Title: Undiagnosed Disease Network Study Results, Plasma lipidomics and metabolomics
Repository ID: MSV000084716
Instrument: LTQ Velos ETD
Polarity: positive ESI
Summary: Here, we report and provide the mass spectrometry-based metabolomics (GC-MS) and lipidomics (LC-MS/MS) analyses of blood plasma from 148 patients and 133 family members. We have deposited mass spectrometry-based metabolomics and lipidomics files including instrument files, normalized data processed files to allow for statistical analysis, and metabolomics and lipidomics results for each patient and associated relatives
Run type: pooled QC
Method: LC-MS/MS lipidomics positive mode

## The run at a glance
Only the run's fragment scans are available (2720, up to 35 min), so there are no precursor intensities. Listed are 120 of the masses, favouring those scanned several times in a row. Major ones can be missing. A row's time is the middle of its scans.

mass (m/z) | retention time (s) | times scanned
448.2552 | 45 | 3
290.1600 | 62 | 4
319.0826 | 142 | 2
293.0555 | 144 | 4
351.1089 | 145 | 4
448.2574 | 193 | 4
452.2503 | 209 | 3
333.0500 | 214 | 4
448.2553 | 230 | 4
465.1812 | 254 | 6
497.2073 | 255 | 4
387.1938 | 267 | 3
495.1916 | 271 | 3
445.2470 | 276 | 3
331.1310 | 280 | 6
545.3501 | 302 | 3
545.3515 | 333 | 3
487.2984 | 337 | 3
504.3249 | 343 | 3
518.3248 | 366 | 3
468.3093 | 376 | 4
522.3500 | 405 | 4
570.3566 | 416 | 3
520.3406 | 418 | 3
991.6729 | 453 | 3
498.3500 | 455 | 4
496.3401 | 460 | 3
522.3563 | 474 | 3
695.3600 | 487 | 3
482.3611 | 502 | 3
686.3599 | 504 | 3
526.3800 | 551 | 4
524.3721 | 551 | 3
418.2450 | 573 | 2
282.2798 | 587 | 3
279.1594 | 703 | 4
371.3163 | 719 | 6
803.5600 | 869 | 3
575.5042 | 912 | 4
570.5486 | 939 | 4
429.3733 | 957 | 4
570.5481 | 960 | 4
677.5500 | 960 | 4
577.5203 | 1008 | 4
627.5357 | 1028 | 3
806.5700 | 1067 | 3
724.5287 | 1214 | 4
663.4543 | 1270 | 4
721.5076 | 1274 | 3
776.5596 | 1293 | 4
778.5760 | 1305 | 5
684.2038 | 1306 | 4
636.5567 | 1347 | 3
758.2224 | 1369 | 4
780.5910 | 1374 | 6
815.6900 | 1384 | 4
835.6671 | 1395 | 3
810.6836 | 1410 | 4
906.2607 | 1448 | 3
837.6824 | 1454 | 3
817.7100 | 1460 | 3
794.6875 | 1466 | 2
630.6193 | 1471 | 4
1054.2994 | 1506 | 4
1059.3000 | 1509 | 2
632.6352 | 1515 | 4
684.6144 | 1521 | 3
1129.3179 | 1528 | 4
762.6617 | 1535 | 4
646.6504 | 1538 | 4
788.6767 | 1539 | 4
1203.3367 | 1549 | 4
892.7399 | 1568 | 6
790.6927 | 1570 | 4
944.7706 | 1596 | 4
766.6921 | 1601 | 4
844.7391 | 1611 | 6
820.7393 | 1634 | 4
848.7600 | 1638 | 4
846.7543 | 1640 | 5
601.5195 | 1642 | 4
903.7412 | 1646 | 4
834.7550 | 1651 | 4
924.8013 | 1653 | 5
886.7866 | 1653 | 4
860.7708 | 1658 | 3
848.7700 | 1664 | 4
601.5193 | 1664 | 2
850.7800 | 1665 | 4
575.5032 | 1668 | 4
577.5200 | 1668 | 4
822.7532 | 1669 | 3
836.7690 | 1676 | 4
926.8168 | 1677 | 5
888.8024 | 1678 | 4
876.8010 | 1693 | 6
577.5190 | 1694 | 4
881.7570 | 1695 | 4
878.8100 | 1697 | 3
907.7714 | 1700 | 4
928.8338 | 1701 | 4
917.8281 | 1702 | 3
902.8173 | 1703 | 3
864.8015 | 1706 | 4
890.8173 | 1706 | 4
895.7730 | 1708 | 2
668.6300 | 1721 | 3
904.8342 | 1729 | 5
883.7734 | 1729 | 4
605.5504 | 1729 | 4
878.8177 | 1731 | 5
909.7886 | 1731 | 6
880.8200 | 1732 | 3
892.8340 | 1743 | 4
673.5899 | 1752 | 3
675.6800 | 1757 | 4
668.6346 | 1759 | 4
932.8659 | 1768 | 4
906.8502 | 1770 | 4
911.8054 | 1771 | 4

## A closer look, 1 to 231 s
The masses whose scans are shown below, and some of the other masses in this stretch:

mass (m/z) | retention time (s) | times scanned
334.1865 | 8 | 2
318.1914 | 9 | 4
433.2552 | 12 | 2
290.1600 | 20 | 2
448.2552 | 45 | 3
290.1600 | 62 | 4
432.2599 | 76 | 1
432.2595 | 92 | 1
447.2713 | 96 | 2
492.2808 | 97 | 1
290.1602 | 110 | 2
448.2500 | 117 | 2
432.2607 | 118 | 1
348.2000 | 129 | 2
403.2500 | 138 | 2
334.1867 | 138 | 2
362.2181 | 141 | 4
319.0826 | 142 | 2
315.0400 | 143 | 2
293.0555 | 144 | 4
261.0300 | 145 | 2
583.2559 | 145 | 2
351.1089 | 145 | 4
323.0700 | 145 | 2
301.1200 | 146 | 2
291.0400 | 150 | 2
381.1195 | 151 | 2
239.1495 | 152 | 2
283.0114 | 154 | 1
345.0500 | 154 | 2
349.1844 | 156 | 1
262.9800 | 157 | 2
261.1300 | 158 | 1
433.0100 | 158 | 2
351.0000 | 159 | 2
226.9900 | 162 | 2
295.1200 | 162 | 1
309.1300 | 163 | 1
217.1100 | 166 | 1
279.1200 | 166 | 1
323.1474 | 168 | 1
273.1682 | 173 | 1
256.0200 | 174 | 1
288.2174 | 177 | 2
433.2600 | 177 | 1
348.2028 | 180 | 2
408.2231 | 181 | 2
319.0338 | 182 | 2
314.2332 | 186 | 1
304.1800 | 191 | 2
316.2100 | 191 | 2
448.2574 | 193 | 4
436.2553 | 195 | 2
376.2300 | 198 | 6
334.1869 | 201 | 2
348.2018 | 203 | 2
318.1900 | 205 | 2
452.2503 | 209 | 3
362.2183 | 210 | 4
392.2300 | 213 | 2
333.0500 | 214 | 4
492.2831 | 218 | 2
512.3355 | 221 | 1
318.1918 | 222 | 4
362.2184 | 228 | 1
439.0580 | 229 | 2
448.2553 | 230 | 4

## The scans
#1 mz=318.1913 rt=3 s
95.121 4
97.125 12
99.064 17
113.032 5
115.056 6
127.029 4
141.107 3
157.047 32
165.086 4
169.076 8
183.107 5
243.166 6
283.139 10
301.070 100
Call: Composition C15H28NO6+; not identified further. A better scan would help confirm this. Some main peaks are unassigned, so the spectrum may be mixed.

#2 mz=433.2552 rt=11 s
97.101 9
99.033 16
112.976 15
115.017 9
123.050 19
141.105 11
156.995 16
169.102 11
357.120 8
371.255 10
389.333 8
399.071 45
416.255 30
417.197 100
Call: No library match. No formula scored well. Low-mass fragments fit 169.102 C13H13+, 97.101 C7H13+.

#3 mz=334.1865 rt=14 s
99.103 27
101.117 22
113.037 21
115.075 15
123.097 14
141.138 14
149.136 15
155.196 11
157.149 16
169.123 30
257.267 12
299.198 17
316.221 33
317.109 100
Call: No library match. No formula scored well. Low-mass fragments fit 169.123 C10H17O2+, 141.138 C8H17N2+.

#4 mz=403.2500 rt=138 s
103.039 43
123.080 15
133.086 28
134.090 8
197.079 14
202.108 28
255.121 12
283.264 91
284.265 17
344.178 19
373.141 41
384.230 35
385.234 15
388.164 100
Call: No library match. No formula scored well. Mass differences fit C3H9N to 344.178. Low-mass fragments fit 133.086 C6H13O3+, 103.039 C4H7O3+.

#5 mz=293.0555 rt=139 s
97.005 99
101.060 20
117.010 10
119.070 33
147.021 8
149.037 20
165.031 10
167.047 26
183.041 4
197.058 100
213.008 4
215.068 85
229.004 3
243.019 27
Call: Reads as inorganic or metal-containing ion. A better scan would help confirm this.

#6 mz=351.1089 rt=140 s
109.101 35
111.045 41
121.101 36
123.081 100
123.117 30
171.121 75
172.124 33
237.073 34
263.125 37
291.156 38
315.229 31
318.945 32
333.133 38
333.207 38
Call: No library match. No formula scored well. Low-mass fragments fit 123.117 C9H15+, 123.081 C8H11O+, 121.101 C9H13+, 111.045 C6H7O2+, 109.101 C8H13+.

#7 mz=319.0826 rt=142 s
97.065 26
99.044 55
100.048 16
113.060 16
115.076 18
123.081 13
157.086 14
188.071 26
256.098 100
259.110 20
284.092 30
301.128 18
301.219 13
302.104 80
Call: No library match. No formula scored well. Low-mass fragments fit 115.076 C6H11O2+, 113.060 C6H9O2+, 99.044 C5H7O2+.

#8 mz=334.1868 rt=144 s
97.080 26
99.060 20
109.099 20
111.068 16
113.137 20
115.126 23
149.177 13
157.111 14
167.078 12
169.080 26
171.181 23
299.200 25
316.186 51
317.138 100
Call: Composition C15H28NO7+; not identified further. A better scan would help confirm this. Some main peaks are unassigned, so the spectrum may be mixed.

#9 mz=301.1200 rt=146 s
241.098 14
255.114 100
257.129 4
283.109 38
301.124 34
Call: Likely formula C16H16N2O4 ([M+H]+, ion C16H17N2O4+).
Assigned peaks: m/z 241.098 C14H13N2O2+; m/z 255.114 C15H15N2O2+; m/z 283.109 C16H15N2O3+
Ranked candidates for C16H16N2O4 [M+H]+: C=CC1=C(C)C(=CC2=C(C)C(=CCC(=O)O)C(=O)N2)NC1=O (in silico) 0.05; C=CC1=C(C)C(=O)NC1=CC1=C(C)C(=CCC(=O)O)C(=O)N1 (in silico) 0.05; something else 0.90

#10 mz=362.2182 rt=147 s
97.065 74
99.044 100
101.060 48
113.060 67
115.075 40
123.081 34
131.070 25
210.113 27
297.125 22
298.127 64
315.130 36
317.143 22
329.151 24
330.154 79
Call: Composition C17H32NO7+; not identified further. A better scan would help confirm this.
Assigned peaks: m/z 97.065 C6H9O+; m/z 99.044 C5H7O2+; m/z 101.060 C5H9O2+; m/z 113.060 C6H9O2+; m/z 115.075 C6H11O2+; m/z 123.081 C8H11O+; m/z 131.070 C6H11O3+
Ranked candidates for C17H28O7 [M+NH4]+: [6-oxo-6-(2-prop-2-enoyloxyethoxy)hexyl] 6-hydroxyhexanoate, C=CC(=O)OCCOC(=O)CCCCCOC(=O)CCCCCO 0.10; C=CC(=O)OCCCOC(C1COC(C)(C)O1)C1COC(C)(C)O1 0.04; something else 0.86

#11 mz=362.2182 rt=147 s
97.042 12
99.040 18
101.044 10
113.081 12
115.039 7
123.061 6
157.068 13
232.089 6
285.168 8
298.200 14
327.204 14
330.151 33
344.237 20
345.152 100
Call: Composition C17H32NO7+; not identified further. A better scan would help confirm this. Some main peaks are unassigned, so the spectrum may be mixed.

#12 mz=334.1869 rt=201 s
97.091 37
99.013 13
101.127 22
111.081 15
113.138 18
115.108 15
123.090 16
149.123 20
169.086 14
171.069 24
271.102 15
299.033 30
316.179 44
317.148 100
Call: Composition C15H28NO7+; not identified further. A better scan would help confirm this.

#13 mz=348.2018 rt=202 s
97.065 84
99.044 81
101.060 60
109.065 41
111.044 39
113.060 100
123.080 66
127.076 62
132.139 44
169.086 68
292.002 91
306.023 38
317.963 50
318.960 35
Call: Best ion formula, uncertain: C16H30NO7+.
Assigned peaks: m/z 97.065 C6H9O+; m/z 99.044 C5H7O2+; m/z 101.060 C5H9O2+; m/z 109.065 C7H9O+; m/z 111.044 C6H7O2+; m/z 113.060 C6H9O2+; m/z 123.080 C8H11O+; m/z 127.076 C7H11O2+; m/z 169.086 C9H13O3+

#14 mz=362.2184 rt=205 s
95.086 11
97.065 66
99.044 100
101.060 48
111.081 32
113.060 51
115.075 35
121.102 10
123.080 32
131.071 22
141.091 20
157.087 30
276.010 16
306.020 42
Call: Likely formula C17H28O7 ([M+NH4]+, ion C17H32NO7+).
Assigned peaks: m/z 95.086 C7H11+; m/z 97.065 C6H9O+; m/z 99.044 C5H7O2+; m/z 101.060 C5H9O2+; m/z 111.081 C7H11O+; m/z 113.060 C6H9O2+; m/z 115.075 C6H11O2+; m/z 121.102 C9H13+; m/z 123.080 C8H11O+; m/z 131.071 C6H11O3+; m/z 141.091 C8H13O2+; m/z 157.087 C8H13O3+

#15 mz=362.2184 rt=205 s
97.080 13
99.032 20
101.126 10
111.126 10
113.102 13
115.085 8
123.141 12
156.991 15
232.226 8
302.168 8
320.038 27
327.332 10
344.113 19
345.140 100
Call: Composition C17H32NO7+; not identified further. A better scan would help confirm this. Some main peaks are unassigned, so the spectrum may be mixed.

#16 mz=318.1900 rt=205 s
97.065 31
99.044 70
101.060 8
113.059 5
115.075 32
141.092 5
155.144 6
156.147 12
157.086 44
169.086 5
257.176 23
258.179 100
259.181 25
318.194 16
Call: Likely formula C15H24O6 ([M+NH4]+, ion C15H28NO6+).
Assigned peaks: m/z 97.065 C6H9O+; m/z 99.044 C5H7O2+; m/z 101.060 C5H9O2+; m/z 113.059 C6H9O2+; m/z 115.075 C6H11O2+; m/z 155.144 C10H19O+; m/z 157.086 C8H13O3+; m/z 169.086 C9H13O3+; m/z 257.176 C14H25O4+; m/z 318.194 precursor

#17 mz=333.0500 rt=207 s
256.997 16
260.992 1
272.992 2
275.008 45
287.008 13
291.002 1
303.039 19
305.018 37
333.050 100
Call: Reads as metal adduct ion.

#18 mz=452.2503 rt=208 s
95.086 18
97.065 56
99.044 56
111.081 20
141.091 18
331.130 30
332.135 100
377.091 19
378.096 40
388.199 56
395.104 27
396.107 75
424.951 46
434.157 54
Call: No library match. No formula scored well. Low-mass fragments fit 111.081 C7H11O+, 95.086 C7H11+.

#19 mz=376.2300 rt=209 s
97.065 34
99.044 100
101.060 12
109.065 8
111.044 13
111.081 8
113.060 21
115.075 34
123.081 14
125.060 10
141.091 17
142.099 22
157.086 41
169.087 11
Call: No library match. Tentative formulas, best first: C16H35NNaO7+, score 0.76. Top candidate: [M+Na]+ of C16H35NO7. Under C16H35NNaO7+: fragment formulas: 169.087 C9H13O3+, 157.086 C8H13O3+, 141.091 C8H13O2+, 125.060 C7H9O2+, 123.081 C8H11O+, 115.075 C6H11O2+, 113.060 C6H9O2+, 111.081 C7H11O+, 111.044 C6H7O2+, 109.065 C7H9O+, 101.060 C5H9O2+, 99.044 C5H7O2+, 97.065 C6H9O+.

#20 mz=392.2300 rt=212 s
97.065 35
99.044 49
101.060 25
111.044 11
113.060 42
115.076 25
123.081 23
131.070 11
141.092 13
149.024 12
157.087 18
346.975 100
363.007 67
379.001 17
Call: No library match. No formula scored well. Low-mass fragments fit 157.087 C8H13O3+, 141.092 C8H13O2+, 123.081 C8H11O+, 115.076 C6H11O2+, 113.060 C6H9O2+, 111.044 C6H7O2+, 101.060 C5H9O2+, 99.044 C5H7O2+.

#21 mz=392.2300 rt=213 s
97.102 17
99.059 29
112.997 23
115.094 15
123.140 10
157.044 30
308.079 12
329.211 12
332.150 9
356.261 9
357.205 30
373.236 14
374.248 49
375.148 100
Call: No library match. No formula scored well. Low-mass fragments fit 97.102 C7H13+.

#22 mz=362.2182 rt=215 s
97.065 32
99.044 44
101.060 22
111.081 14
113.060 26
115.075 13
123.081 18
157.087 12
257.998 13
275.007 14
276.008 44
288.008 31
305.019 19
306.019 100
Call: Best ion formula, uncertain: C17H32NO7+.

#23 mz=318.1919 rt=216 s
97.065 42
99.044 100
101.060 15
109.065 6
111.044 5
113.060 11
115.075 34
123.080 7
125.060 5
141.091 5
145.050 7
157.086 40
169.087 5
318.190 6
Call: Likely formula C15H24O6 ([M+NH4]+, ion C15H28NO6+).
Assigned peaks: m/z 97.065 C6H9O+; m/z 99.044 C5H7O2+; m/z 101.060 C5H9O2+; m/z 109.065 C7H9O+; m/z 111.044 C6H7O2+; m/z 113.060 C6H9O2+; m/z 115.075 C6H11O2+; m/z 123.080 C8H11O+; m/z 125.060 C7H9O2+; m/z 141.091 C8H13O2+; m/z 145.050 C6H9O4+; m/z 157.086 C8H13O3+; m/z 169.087 C9H13O3+; m/z 318.190 precursor
Ranked candidates for C15H24O6 [M+NH4]+: CC=COC1C(C2COC(C)(C)O2)OC2OC(C)(C)OC21 0.11; something else 0.89

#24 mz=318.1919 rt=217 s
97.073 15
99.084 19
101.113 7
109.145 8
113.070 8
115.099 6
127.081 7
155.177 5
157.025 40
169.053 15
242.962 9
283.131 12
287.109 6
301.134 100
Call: Composition C15H28NO6+; not identified further. A better scan would help confirm this. Some main peaks are unassigned, so the spectrum may be mixed.

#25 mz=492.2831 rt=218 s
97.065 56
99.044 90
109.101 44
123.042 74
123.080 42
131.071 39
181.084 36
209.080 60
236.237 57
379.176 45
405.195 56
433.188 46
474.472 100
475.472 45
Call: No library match. No formula scored well. Low-mass fragments fit 131.071 C6H11O3+, 109.101 C8H13+.

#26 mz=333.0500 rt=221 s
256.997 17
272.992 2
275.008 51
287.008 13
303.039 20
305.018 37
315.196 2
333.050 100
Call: Reads as metal adduct ion.

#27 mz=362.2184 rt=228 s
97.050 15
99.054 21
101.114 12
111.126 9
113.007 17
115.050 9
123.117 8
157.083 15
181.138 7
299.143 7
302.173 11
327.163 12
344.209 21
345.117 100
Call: Composition C17H32NO7+; not identified further. A better scan would help confirm this. Some main peaks are unassigned, so the spectrum may be mixed.

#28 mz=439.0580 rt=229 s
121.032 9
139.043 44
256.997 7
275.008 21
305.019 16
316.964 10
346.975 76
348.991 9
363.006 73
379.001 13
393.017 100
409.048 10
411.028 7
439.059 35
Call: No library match. No formula scored well. Mass differences fit CH2O to 409.048, C2H6O to 393.017.

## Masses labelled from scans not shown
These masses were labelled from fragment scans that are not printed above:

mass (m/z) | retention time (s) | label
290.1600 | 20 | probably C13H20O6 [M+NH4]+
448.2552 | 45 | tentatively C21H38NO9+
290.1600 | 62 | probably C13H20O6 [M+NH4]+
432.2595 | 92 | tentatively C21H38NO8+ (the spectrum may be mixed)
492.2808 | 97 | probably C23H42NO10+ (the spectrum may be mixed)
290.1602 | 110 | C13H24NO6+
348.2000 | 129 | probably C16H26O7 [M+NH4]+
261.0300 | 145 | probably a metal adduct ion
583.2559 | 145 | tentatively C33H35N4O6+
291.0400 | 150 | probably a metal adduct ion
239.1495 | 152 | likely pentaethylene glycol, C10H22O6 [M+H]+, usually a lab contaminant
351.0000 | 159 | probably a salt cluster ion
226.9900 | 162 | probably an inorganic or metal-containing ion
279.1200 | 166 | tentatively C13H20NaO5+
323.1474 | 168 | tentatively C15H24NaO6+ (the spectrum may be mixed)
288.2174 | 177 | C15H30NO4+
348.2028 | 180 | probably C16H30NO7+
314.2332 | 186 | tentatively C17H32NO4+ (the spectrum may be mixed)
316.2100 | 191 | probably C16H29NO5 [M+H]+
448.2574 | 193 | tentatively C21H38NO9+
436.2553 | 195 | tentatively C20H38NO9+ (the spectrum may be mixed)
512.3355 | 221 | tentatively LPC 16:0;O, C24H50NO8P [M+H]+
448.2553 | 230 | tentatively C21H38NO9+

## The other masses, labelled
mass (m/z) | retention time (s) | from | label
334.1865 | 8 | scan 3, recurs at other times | unassigned (perhaps background, or a peak's tail)
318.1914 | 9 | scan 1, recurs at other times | probably C15H28NO6+ (the spectrum may be mixed) (perhaps background, or a peak's tail)
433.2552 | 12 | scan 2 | unassigned
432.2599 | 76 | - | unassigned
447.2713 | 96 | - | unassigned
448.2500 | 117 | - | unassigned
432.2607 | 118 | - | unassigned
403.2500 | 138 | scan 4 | unassigned
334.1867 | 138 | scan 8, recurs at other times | probably C15H28NO7+ (the spectrum may be mixed) (perhaps background, or a peak's tail)
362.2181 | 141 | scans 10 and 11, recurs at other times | probably C17H32NO7+ (perhaps background, or a peak's tail)
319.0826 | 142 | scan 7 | unassigned
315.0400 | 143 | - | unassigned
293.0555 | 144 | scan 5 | probably an inorganic or metal-containing ion
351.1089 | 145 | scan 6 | unassigned
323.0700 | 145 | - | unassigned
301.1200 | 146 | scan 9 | probably C16H16N2O4 [M+H]+
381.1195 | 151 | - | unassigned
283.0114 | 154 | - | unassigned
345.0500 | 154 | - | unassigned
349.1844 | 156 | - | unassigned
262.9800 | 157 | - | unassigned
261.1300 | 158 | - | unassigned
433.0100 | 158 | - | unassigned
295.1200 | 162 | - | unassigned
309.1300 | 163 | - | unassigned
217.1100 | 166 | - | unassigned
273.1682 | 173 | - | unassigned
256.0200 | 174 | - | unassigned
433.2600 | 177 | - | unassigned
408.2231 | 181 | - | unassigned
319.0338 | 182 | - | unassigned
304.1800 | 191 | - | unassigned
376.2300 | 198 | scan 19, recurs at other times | unassigned (perhaps background, or a peak's tail)
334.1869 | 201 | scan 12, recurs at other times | probably C15H28NO7+ (perhaps background, or a peak's tail)
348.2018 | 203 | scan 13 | tentatively C16H30NO7+
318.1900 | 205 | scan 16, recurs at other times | probably C15H24O6 [M+NH4]+ (perhaps background, or a peak's tail)
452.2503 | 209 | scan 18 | unassigned
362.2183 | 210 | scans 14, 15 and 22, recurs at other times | probably C17H28O7 [M+NH4]+ (perhaps background, or a peak's tail)
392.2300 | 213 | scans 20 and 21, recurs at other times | unassigned (perhaps background, or a peak's tail)
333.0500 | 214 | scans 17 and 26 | probably a metal adduct ion
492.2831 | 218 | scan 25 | unassigned
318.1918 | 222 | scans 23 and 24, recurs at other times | probably C15H24O6 [M+NH4]+ (perhaps background, or a peak's tail)
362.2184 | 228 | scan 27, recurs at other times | probably C17H32NO7+ (the spectrum may be mixed) (perhaps background, or a peak's tail)
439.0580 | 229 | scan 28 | unassigned